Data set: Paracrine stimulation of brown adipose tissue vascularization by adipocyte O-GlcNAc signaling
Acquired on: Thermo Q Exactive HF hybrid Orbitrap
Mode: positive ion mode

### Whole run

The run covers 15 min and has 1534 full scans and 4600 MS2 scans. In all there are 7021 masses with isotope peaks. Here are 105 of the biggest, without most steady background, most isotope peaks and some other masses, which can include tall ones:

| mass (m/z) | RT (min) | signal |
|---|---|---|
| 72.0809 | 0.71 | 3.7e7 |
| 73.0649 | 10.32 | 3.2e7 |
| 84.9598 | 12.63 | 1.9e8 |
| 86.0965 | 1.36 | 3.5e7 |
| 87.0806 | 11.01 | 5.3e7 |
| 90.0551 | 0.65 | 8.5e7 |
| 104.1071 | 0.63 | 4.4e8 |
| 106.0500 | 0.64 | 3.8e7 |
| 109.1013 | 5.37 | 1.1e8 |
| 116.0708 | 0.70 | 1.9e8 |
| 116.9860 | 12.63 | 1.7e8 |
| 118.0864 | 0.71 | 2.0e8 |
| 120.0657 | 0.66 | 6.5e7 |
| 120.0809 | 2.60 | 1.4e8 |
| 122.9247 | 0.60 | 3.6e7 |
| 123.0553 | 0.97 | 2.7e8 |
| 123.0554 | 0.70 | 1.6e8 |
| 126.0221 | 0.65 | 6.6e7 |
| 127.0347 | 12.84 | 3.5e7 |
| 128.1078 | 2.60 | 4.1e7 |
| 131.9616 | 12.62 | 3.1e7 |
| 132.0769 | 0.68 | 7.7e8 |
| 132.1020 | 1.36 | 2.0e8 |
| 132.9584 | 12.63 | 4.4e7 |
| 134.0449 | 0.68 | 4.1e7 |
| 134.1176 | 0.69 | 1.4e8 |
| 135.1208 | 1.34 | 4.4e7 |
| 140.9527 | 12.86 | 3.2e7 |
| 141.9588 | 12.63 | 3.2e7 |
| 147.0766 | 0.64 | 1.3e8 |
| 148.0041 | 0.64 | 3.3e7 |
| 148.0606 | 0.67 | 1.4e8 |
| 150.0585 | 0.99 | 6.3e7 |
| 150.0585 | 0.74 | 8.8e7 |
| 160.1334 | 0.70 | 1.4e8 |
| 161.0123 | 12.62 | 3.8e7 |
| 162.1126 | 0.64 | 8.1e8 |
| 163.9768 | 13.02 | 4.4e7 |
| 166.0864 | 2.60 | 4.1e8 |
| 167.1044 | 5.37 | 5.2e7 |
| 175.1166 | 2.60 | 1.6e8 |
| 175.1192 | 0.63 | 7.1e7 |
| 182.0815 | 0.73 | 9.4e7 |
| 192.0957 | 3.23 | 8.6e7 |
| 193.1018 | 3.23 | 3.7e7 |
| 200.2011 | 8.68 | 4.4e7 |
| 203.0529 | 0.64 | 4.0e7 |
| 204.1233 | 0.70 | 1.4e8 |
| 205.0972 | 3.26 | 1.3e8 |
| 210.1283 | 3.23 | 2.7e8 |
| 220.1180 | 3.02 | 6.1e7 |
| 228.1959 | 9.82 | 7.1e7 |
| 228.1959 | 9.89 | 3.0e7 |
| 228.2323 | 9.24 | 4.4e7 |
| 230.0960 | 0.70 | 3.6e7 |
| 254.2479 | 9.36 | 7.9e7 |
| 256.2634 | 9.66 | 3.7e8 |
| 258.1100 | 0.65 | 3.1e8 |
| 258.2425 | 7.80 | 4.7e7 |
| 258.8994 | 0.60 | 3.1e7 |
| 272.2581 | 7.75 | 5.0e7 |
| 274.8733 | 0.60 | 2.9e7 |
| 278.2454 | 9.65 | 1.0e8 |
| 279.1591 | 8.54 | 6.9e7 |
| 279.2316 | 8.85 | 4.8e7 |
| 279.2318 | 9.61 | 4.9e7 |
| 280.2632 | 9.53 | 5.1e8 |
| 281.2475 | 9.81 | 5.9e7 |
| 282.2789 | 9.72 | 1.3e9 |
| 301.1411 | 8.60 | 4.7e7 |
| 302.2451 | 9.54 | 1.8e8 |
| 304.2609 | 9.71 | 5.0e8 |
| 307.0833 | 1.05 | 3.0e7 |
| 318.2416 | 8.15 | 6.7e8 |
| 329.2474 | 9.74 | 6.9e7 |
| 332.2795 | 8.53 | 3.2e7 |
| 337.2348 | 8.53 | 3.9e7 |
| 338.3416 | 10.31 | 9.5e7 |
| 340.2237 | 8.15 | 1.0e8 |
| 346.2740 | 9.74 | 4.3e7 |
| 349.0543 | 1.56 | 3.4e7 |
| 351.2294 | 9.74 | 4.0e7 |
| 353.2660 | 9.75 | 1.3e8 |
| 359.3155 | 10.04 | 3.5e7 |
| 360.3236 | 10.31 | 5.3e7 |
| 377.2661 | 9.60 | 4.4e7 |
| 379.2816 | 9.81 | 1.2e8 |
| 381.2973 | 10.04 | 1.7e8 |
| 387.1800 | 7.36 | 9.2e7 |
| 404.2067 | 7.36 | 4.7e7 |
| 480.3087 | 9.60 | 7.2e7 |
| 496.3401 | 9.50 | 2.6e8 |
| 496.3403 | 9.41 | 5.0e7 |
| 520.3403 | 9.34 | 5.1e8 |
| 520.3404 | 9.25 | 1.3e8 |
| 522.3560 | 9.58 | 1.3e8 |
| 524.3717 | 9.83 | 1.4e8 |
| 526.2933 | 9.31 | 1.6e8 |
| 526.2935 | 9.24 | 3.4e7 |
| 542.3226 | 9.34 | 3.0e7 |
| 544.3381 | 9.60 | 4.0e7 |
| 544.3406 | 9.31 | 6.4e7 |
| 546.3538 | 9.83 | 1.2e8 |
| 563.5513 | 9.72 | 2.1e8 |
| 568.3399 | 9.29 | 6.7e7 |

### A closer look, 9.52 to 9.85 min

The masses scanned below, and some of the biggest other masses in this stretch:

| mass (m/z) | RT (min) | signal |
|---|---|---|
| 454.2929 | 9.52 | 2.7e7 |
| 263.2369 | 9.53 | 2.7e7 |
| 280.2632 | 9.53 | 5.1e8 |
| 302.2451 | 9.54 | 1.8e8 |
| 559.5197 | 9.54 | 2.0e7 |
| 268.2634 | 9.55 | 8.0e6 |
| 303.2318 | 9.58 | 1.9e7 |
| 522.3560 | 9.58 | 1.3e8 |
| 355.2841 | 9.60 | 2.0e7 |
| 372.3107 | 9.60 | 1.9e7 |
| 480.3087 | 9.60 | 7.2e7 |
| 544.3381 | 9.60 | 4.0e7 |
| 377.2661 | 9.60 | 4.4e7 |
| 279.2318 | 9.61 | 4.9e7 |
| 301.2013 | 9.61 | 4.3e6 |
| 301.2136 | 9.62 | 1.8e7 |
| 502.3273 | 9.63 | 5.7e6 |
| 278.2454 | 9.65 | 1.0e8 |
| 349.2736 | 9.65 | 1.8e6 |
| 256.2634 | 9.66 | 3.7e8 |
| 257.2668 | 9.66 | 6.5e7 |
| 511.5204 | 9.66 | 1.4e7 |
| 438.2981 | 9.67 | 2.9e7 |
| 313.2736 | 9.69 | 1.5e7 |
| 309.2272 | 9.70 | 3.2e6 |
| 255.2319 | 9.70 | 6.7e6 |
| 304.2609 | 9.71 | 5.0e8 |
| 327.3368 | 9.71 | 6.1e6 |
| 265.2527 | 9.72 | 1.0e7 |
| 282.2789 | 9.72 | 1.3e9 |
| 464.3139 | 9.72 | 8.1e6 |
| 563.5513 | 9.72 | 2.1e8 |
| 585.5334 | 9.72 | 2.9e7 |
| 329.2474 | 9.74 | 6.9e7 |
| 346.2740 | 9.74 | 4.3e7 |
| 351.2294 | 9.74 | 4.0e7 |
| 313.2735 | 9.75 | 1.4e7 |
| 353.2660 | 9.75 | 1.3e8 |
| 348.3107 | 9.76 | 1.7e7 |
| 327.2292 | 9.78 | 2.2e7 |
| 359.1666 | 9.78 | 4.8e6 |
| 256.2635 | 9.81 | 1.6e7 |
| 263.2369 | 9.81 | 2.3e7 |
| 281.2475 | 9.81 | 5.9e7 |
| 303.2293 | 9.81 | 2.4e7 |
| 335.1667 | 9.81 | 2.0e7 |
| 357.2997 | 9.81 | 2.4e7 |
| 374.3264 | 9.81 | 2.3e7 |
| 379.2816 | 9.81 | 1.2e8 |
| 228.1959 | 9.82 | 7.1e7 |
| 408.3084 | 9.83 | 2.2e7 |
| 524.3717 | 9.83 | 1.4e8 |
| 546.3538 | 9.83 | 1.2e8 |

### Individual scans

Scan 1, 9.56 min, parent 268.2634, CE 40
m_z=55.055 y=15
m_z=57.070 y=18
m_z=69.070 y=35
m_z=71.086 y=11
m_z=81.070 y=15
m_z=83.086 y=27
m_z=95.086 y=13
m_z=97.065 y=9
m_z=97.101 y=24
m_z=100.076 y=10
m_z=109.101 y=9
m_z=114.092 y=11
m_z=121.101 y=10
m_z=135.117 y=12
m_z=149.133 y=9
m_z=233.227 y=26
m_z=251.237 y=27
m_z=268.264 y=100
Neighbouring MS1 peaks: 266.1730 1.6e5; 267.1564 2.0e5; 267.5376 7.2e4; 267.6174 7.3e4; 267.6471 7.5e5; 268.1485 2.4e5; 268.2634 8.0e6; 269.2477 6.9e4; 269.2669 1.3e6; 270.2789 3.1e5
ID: A weak lead: FA 17:1 amide, C17H33NO, [M+H]+. (p = 0.54).
Fragment ions: 55.055 = C4H7+ | 57.070 = C4H9+ | 69.070 = C5H9+ | 71.086 = C5H11+ | 81.070 = C6H9+ | 83.086 = C6H11+ | 95.086 = C7H11+ | 97.065 = C6H9O+ | 97.101 = C7H13+ | 100.076 = C5H10NO+ | 109.101 = C8H13+ | 114.092 = C6H12NO+ | 121.101 = C9H13+ | 135.117 = C10H15+ | 233.227 = C17H29+ loss of H2O + NH3 | 251.237 = C17H31O+ loss of NH3 | 268.264 = precursor

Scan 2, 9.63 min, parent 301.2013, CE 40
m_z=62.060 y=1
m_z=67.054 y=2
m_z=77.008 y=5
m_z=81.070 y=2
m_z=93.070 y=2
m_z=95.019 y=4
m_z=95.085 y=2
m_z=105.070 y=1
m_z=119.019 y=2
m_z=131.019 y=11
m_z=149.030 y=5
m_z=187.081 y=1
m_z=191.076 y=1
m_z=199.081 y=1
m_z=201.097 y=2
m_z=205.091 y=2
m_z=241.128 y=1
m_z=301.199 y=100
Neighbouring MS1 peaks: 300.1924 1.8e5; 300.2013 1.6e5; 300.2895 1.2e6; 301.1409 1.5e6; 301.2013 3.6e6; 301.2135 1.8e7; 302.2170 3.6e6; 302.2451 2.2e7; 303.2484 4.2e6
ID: No confident match or formula. The spectrum may be mixed.

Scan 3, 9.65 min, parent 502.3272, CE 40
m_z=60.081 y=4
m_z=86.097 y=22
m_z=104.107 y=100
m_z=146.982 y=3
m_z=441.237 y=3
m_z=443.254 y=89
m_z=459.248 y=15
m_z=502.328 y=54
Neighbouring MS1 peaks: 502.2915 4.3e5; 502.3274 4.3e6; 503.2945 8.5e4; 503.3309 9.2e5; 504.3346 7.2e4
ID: Likely formula C24H50NO6P ([M+Na]+, ion C24H50NNaO6P+). (p = 0.98).
Fragment ions: 86.097 = C5H12N+ | 104.107 = C5H14NO+ | 443.254 = C21H41NaO6P+ loss of C3H9N | 502.328 = precursor

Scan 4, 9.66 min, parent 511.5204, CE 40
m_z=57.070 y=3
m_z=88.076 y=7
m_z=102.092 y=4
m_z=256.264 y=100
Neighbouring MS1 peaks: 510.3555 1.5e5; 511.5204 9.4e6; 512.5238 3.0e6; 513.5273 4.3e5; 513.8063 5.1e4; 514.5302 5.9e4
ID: Ion formula C32H67N2O2+; adduct and structure open. (p = 1.00).
Fragment ions: 88.076 = C4H10NO+ | 102.092 = C5H12NO+ | 256.264 = C16H34NO+

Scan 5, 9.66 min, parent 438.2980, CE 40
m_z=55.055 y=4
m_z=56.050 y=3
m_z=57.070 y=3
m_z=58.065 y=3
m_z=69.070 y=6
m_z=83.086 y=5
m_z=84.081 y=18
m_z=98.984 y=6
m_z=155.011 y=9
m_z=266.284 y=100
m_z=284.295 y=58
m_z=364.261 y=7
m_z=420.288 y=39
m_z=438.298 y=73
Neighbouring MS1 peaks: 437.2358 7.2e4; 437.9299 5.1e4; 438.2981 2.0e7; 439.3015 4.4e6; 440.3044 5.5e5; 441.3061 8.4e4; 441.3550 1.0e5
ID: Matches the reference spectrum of LPE O-16:1: C21H44NO6P, ion [M+H]+.
Fragment ions: 83.086 = C6H11+ | 84.081 = C5H10N+ | 98.984 = H4O4P+ | 155.011 = C3H8O5P+ | 266.284 = C18H36N+ | 284.295 = C18H38NO+ | 364.261 = C18H39NO4P+ loss of C3H6O2 | 420.288 = C21H43NO5P+ loss of H2O | 438.298 = precursor

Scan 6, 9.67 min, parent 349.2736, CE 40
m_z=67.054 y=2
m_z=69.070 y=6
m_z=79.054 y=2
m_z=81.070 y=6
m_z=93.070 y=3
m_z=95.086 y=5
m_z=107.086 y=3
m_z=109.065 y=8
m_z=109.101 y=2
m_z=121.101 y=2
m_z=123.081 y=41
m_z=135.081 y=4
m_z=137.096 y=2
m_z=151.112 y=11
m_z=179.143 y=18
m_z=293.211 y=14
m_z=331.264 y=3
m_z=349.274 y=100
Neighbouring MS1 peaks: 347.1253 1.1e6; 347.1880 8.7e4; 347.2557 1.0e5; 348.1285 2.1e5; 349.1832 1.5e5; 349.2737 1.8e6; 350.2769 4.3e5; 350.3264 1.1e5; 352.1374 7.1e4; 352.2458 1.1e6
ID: Likely formula C22H36O3 ([M+H]+, ion C22H37O3+). (p = 0.79).
Fragment ions: 67.054 = C5H7+ | 69.070 = C5H9+ | 79.054 = C6H7+ | 81.070 = C6H9+ | 93.070 = C7H9+ | 95.086 = C7H11+ | 107.086 = C8H11+ | 109.065 = C7H9O+ | 109.101 = C8H13+ | 121.101 = C9H13+ | 123.081 = C8H11O+ | 135.081 = C9H11O+ | 137.096 = C9H13O+ | 151.112 = C10H15O+ | 179.143 = C12H19O+ | 293.211 = C18H29O3+ loss of C4H8 | 331.264 = C22H35O2+ loss of H2O | 349.274 = precursor
Candidates for C22H36O3 [M+H]+, with the chance of each: CCCC=Cc1oc(CCCCCCCCCCC(=O)O)c(C)c1C 41% | not listed 59%

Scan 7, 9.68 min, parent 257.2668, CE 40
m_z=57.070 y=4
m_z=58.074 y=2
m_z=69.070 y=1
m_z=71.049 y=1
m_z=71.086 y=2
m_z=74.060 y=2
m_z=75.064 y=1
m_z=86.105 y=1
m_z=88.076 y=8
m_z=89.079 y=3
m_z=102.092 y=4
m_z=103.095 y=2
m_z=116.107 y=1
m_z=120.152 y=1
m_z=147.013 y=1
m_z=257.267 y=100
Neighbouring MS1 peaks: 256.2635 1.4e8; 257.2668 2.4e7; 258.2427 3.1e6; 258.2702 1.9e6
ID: Unknown.

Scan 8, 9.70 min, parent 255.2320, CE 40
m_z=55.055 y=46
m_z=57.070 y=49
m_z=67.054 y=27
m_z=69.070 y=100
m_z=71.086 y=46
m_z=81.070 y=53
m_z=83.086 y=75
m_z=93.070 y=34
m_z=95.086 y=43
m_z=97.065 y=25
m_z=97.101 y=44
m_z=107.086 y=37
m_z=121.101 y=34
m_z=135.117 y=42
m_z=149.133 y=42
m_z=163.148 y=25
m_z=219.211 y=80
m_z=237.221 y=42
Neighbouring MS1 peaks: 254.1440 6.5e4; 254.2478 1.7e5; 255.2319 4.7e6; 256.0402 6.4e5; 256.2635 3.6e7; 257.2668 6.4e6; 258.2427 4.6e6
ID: Ion formula C16H31O2+; adduct and structure open. (p = 1.00).
Fragment ions: 55.055 = C4H7+ | 57.070 = C4H9+ | 67.054 = C5H7+ | 69.070 = C5H9+ | 71.086 = C5H11+ | 81.070 = C6H9+ | 83.086 = C6H11+ | 93.070 = C7H9+ | 95.086 = C7H11+ | 97.065 = C6H9O+ | 97.101 = C7H13+ | 107.086 = C8H11+ | 121.101 = C9H13+ | 135.117 = C10H15+ | 219.211 = C16H27+ loss of 2 H2O | 237.221 = C16H29O+ loss of H2O

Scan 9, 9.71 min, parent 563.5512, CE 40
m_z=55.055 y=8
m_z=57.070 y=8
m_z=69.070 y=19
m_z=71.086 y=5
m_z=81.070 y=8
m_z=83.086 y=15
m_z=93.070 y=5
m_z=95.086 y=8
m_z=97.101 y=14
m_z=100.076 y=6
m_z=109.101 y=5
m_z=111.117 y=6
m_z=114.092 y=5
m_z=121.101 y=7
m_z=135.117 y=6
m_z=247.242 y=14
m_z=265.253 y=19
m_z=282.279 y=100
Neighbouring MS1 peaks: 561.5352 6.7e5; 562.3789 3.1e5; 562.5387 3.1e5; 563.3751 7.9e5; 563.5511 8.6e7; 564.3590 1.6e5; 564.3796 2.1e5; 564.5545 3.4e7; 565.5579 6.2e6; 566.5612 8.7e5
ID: Ion formula C36H71N2O2+; adduct and structure open. (p = 1.00).
Fragment ions: 55.055 = C4H7+ | 57.070 = C4H9+ | 69.070 = C5H9+ | 71.086 = C5H11+ | 81.070 = C6H9+ | 83.086 = C6H11+ | 93.070 = C7H9+ | 95.086 = C7H11+ | 97.101 = C7H13+ | 100.076 = C5H10NO+ | 109.101 = C8H13+ | 111.117 = C8H15+ | 114.092 = C6H12NO+ | 121.101 = C9H13+ | 135.117 = C10H15+ | 247.242 = C18H31+ | 265.253 = C18H33O+ | 282.279 = C18H36NO+

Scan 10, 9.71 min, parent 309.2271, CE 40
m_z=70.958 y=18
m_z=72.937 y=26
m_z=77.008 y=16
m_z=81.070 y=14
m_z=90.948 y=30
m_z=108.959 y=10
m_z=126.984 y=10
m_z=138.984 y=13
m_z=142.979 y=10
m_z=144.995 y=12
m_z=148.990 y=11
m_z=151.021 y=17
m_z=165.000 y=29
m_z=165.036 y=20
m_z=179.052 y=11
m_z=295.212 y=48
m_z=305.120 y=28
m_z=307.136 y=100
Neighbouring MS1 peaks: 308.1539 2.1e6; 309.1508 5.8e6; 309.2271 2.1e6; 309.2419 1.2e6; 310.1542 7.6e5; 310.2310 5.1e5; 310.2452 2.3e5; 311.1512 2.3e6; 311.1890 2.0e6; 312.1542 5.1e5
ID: Not annotated. The spectrum may be mixed.

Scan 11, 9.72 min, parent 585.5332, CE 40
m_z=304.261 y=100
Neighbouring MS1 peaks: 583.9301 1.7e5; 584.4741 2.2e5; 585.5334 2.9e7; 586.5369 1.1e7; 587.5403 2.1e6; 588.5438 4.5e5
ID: Ion formula C36H70N2NaO2+; adduct and structure open. This ion alone may not settle the call. (p = 0.98).
Fragment ions: 304.261 = C18H35NNaO+

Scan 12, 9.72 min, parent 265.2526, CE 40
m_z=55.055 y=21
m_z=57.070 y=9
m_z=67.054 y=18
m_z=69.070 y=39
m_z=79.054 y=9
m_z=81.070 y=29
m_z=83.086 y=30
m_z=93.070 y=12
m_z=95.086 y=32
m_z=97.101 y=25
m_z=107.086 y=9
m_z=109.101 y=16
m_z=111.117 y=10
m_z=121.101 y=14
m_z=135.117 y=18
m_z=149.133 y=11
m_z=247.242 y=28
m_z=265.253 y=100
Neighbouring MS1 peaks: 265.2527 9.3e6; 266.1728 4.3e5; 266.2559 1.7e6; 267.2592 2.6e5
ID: Appears at about the same time as scan 9, whose fragments include this mass, so it may be a piece formed before the scan. Going by this scan only: Ion formula C18H33O+; adduct and structure open. (p = 1.00).
Fragment ions: 55.055 = C4H7+ | 57.070 = C4H9+ | 67.054 = C5H7+ | 69.070 = C5H9+ | 79.054 = C6H7+ | 81.070 = C6H9+ | 83.086 = C6H11+ | 93.070 = C7H9+ | 95.086 = C7H11+ | 97.101 = C7H13+ | 107.086 = C8H11+ | 109.101 = C8H13+ | 111.117 = C8H15+ | 121.101 = C9H13+ | 135.117 = C10H15+ | 149.133 = C11H17+ | 247.242 = C18H31+ loss of H2O | 265.253 = precursor

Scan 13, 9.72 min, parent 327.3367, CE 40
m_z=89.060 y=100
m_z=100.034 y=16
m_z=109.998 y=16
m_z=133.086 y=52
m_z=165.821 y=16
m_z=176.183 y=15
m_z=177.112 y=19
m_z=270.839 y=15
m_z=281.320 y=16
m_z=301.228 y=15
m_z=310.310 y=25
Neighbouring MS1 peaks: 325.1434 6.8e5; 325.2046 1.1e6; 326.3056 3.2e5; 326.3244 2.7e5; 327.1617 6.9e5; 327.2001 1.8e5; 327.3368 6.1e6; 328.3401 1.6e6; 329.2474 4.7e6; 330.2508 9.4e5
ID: Best ion formula, uncertain: C20H43N2O+. The call may need more than this one scan. Some main peaks are unassigned, so the spectrum may be mixed.

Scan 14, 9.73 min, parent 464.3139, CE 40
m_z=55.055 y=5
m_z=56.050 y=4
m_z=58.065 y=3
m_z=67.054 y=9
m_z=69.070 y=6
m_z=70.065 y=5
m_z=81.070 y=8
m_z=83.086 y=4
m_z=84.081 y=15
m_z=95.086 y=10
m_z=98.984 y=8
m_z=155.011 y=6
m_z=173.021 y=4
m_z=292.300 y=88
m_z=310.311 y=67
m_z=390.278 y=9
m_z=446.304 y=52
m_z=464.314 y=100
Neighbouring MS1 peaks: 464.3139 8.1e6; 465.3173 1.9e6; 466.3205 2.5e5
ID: Likely formula C23H46NO6P ([M+H]+, ion C23H47NO6P+). (p = 0.96). Likely class: Glycerophospholipids.
Fragment ions: 55.055 = C4H7+ | 56.050 = C3H6N+ | 67.054 = C5H7+ | 69.070 = C5H9+ | 70.065 = C4H8N+ | 81.070 = C6H9+ | 83.086 = C6H11+ | 84.081 = C5H10N+ | 95.086 = C7H11+ | 98.984 = H4O4P+ | 155.011 = C3H8O5P+ | 173.021 = C3H10O6P+ | 292.300 = C20H38N+ | 310.311 = C20H40NO+ | 390.278 = C20H41NO4P+ loss of C3H6O2 | 446.304 = C23H45NO5P+ loss of H2O | 464.314 = precursor
Candidates for C23H46NO6P [M+H]+, with the chance of each: CCCCCC=CCC=CCCCCCCCCNCCOP(=O)(O)OCC(O)CO (in silico) 13% | not listed 87%

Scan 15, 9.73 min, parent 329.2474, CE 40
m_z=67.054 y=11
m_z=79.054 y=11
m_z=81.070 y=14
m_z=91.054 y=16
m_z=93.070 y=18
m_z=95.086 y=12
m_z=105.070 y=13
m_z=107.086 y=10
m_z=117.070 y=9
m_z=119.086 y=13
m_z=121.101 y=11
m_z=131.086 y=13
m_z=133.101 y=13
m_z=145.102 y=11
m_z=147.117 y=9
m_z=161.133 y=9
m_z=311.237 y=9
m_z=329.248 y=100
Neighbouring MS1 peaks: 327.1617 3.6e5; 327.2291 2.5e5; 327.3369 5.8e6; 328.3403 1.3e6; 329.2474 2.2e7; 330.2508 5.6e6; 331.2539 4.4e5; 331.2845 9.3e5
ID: Ion formula C22H33O2+; adduct and structure open. (p = 1.00).
Fragment ions: 67.054 = C5H7+ | 79.054 = C6H7+ | 81.070 = C6H9+ | 91.054 = C7H7+ | 93.070 = C7H9+ | 95.086 = C7H11+ | 105.070 = C8H9+ | 107.086 = C8H11+ | 117.070 = C9H9+ | 119.086 = C9H11+ | 121.101 = C9H13+ | 131.086 = C10H11+ | 133.101 = C10H13+ | 145.102 = C11H13+ | 147.117 = C11H15+ | 161.133 = C12H17+ | 311.237 = C22H31O+ loss of H2O | 329.248 = precursor

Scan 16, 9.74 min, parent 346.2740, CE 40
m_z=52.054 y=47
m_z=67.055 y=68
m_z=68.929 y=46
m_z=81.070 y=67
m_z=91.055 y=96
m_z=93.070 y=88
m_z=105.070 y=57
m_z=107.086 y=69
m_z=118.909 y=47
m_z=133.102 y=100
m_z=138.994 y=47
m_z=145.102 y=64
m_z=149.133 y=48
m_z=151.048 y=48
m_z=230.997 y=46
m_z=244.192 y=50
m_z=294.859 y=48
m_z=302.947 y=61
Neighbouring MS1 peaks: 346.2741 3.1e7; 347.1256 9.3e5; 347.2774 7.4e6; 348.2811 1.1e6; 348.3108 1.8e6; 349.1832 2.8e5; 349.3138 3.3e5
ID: Ion formula C22H36NO2+; adduct and structure open. (p = 0.97).
Fragment ions: 67.055 = C5H7+ | 81.070 = C6H9+ | 91.055 = C7H7+ | 93.070 = C7H9+ | 105.070 = C8H9+ | 107.086 = C8H11+ | 133.102 = C10H13+ | 145.102 = C11H13+ | 149.133 = C11H17+
Candidates for C22H35NO2 [M+H]+, with the chance of each: 22-aminodocosa-7,10,13,16,19-pentaenoic acid, NCCC=CCC=CCC=CCC=CCC=CCCCCCC(=O)O 10% | Himbacine, CC1OC(=O)C2CC3CCCCC3C(C=CC3CCCC(C)N3C)C12 4% | not listed 86%

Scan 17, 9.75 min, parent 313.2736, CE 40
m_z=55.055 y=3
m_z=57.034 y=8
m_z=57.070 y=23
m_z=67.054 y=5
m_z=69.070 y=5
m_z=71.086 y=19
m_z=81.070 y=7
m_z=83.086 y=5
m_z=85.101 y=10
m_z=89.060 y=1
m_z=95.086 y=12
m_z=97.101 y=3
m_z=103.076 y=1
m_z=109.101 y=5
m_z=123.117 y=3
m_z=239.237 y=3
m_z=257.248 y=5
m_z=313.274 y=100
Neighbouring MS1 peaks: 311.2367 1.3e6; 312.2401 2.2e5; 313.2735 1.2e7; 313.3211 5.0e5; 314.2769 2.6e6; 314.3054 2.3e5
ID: Ion formula C19H37O3+; adduct and structure open. (p = 1.00).
Fragment ions: 55.055 = C4H7+ | 57.034 = C3H5O+ | 57.070 = C4H9+ | 67.054 = C5H7+ | 69.070 = C5H9+ | 71.086 = C5H11+ | 81.070 = C6H9+ | 83.086 = C6H11+ | 85.101 = C6H13+ | 95.086 = C7H11+ | 97.101 = C7H13+ | 103.076 = C5H11O2+ | 109.101 = C8H13+ | 123.117 = C9H15+ | 239.237 = C16H31O+ loss of C3H6O2 | 257.248 = C16H33O2+ loss of C3H4O | 313.274 = precursor

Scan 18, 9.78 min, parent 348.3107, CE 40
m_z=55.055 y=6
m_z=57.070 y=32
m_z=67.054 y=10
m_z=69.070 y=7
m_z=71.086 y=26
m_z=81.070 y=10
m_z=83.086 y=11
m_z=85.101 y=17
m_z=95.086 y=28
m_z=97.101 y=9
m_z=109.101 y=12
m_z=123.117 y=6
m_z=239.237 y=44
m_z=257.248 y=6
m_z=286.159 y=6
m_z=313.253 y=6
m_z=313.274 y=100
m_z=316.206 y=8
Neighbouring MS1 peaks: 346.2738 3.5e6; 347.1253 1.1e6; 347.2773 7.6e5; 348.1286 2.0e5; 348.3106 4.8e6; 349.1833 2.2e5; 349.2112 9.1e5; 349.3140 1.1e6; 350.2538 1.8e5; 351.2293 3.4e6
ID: Level 3: C19H38O4 | [M+NH4]+ | MG 16:0 or isomer.
Fragment ions: 71.086 = C5H11+ | 81.070 = C6H9+ | 83.086 = C6H11+ | 85.101 = C6H13+ | 95.086 = C7H11+ | 97.101 = C7H13+ | 109.101 = C8H13+ | 123.117 = C9H15+ | 239.237 = C16H31O+ | 257.248 = C16H33O2+ loss of C3H9NO2 | 313.274 = C19H37O3+ loss of H2O + NH3

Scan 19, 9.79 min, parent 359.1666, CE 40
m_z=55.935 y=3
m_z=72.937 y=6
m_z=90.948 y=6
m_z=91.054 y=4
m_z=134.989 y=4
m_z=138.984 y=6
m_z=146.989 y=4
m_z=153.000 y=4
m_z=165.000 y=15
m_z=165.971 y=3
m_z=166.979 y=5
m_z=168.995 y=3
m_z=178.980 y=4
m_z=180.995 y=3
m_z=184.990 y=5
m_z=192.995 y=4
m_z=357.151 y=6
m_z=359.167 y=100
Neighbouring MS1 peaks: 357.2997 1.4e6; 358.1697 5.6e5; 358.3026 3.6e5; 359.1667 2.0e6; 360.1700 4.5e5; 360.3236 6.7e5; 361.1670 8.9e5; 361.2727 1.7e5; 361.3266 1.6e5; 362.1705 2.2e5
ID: No annotation.

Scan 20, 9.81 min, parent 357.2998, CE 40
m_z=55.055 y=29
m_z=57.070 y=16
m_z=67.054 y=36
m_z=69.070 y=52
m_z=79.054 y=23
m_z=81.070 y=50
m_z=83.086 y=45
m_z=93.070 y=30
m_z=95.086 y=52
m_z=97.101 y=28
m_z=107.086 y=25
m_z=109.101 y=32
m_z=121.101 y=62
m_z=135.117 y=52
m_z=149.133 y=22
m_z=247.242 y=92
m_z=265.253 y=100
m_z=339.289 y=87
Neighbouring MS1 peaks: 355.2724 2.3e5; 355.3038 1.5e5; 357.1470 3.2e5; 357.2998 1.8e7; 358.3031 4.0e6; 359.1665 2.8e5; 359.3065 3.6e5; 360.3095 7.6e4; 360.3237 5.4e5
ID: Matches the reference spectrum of MG 18:1: C21H40O4, ion [M+H]+.
Fragment ions: 55.055 = C4H7+ | 57.070 = C4H9+ | 67.054 = C5H7+ | 69.070 = C5H9+ | 79.054 = C6H7+ | 81.070 = C6H9+ | 83.086 = C6H11+ | 93.070 = C7H9+ | 95.086 = C7H11+ | 97.101 = C7H13+ | 107.086 = C8H11+ | 109.101 = C8H13+ | 121.101 = C9H13+ | 135.117 = C10H15+ | 149.133 = C11H17+ | 247.242 = C18H31+ | 265.253 = C18H33O+ loss of C3H8O3 | 339.289 = C21H39O3+ loss of H2O

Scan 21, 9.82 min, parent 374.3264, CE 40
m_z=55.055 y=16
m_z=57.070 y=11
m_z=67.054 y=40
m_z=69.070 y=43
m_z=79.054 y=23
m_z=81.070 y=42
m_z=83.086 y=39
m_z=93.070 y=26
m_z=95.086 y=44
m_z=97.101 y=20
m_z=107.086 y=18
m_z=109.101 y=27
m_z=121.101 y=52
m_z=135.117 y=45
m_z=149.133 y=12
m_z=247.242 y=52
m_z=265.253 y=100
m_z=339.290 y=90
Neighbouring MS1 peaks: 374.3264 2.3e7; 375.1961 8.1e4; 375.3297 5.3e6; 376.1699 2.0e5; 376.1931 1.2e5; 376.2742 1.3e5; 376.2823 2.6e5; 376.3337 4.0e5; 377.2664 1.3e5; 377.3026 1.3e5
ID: Comes out with scan 20, and together they fit one molecule, C21H40O4, as [M+H]+ there and [M+NH4]+ here. C21H40O4, [M+NH4]+: MG 18:1 or an isomer (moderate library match).
Fragment ions: 79.054 = C6H7+ | 81.070 = C6H9+ | 83.086 = C6H11+ | 93.070 = C7H9+ | 95.086 = C7H11+ | 97.101 = C7H13+ | 107.086 = C8H11+ | 109.101 = C8H13+ | 121.101 = C9H13+ | 135.117 = C10H15+ | 149.133 = C11H17+ | 247.242 = C18H31+ | 265.253 = C18H33O+ | 339.290 = C21H39O3+ loss of H2O + NH3

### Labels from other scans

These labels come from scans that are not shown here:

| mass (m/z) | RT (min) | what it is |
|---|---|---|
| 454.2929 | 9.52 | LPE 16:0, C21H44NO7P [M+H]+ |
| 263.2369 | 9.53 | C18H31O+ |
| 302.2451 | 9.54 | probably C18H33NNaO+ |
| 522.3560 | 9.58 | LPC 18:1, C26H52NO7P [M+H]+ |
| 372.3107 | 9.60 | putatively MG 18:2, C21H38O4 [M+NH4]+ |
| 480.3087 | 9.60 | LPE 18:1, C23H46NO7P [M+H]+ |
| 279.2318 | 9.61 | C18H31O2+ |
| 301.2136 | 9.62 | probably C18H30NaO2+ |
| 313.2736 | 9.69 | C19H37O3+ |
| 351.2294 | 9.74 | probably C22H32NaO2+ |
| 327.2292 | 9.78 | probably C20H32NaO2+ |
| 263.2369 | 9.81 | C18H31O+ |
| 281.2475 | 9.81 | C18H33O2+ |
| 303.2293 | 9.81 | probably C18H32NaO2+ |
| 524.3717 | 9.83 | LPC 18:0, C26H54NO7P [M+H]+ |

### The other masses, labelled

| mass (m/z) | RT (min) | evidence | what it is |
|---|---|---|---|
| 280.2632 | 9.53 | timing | probably [M+H]+ of the molecule that gives 302.2451 (C18H33NO) |
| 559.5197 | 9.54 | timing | probably [2M+H]+ of the molecule that gives 302.2451 (C18H33NO) |
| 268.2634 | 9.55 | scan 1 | tentatively FA 17:1 amide, C17H33NO [M+H]+, usually a lab contaminant |
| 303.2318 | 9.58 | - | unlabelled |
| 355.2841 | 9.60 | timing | probably [M+H]+ of the molecule that gives 372.3107 (putatively MG 18:2) |
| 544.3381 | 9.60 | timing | probably [M+Na]+ of the molecule that gives 522.3560 (LPC 18:1) |
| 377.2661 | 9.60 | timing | probably [M+Na]+ of the molecule that gives 372.3107 (putatively MG 18:2) |
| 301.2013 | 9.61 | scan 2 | unlabelled |
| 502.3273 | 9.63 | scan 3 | probably C24H50NO6P [M+Na]+ |
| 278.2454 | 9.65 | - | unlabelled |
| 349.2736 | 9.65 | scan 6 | probably C22H36O3 [M+H]+ |
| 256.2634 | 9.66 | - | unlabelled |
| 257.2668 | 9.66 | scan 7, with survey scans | probably an isotope peak of 256.2634 |
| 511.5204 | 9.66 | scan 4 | C32H67N2O2+ |
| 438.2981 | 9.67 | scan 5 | putatively LPE O-16:1, C21H44NO6P [M+H]+ |
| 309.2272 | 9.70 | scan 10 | unlabelled |
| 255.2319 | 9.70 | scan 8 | C16H31O2+ |
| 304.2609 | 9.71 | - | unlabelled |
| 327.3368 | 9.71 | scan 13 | tentatively C20H43N2O+ (the spectrum may be mixed) |
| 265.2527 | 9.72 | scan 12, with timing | C18H33O+, probably an in-source fragment of the molecule that gives 563.5513 (C36H71N2O2+) |
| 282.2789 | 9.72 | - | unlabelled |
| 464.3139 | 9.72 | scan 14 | probably C23H46NO6P [M+H]+ |
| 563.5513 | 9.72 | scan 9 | C36H71N2O2+ |
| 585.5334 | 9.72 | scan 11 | probably C36H70N2NaO2+ |
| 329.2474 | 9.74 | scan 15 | C22H33O2+ |
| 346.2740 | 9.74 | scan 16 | C22H36NO2+ |
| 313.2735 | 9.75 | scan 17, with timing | probably [M+H-H2O]+ of the molecule that gives 348.3107 (tentatively MG 16:0 or an isomer) |
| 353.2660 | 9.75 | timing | probably [M+Na]+ of the molecule that gives 348.3107 (tentatively MG 16:0 or an isomer) |
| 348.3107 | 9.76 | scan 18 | tentatively MG 16:0 or an isomer, C19H38O4 [M+NH4]+ |
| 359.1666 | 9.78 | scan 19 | unlabelled |
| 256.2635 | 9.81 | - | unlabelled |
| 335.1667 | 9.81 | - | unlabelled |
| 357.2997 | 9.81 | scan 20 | putatively MG 18:1, C21H40O4 [M+H]+ |
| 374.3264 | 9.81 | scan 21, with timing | probably [M+NH4]+ of the molecule that gives 357.2997 (putatively MG 18:1) |
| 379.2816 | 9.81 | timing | probably [M+Na]+ of the molecule that gives 357.2997 (putatively MG 18:1) |
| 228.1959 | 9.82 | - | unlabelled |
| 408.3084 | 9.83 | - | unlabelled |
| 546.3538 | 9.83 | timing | probably [M+Na]+ of the molecule that gives 524.3717 (LPC 18:0) |

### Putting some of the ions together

- At 9.54 min, 3 masses probably come from one molecule, C18H33NO: 302.2451 [M+Na]+, 280.2632 [M+H]+ and 559.5197 [2M+H]+.
- At 9.58 min, 2 masses probably come from one molecule, LPC 18:1 (C26H52NO7P): 522.3560 [M+H]+ and 544.3381 [M+Na]+.
- At 9.60 min, 3 masses probably come from one molecule, putatively MG 18:2 (C21H38O4): 372.3107 [M+NH4]+, 355.2841 [M+H]+ and 377.2661 [M+Na]+.
- At 9.76 min, 3 masses probably come from one molecule, tentatively MG 16:0 or an isomer (C19H38O4): 348.3107 [M+NH4]+, 353.2660 [M+Na]+ and 313.2735 [M+H-H2O]+.
- At 9.81 min, 3 masses probably come from one molecule, putatively MG 18:1 (C21H40O4): 357.2997 [M+H]+, 379.2816 [M+Na]+ and 374.3264 [M+NH4]+.
- At 9.83 min, 2 masses probably come from one molecule, LPC 18:0 (C26H54NO7P): 524.3717 [M+H]+ and 546.3538 [M+Na]+.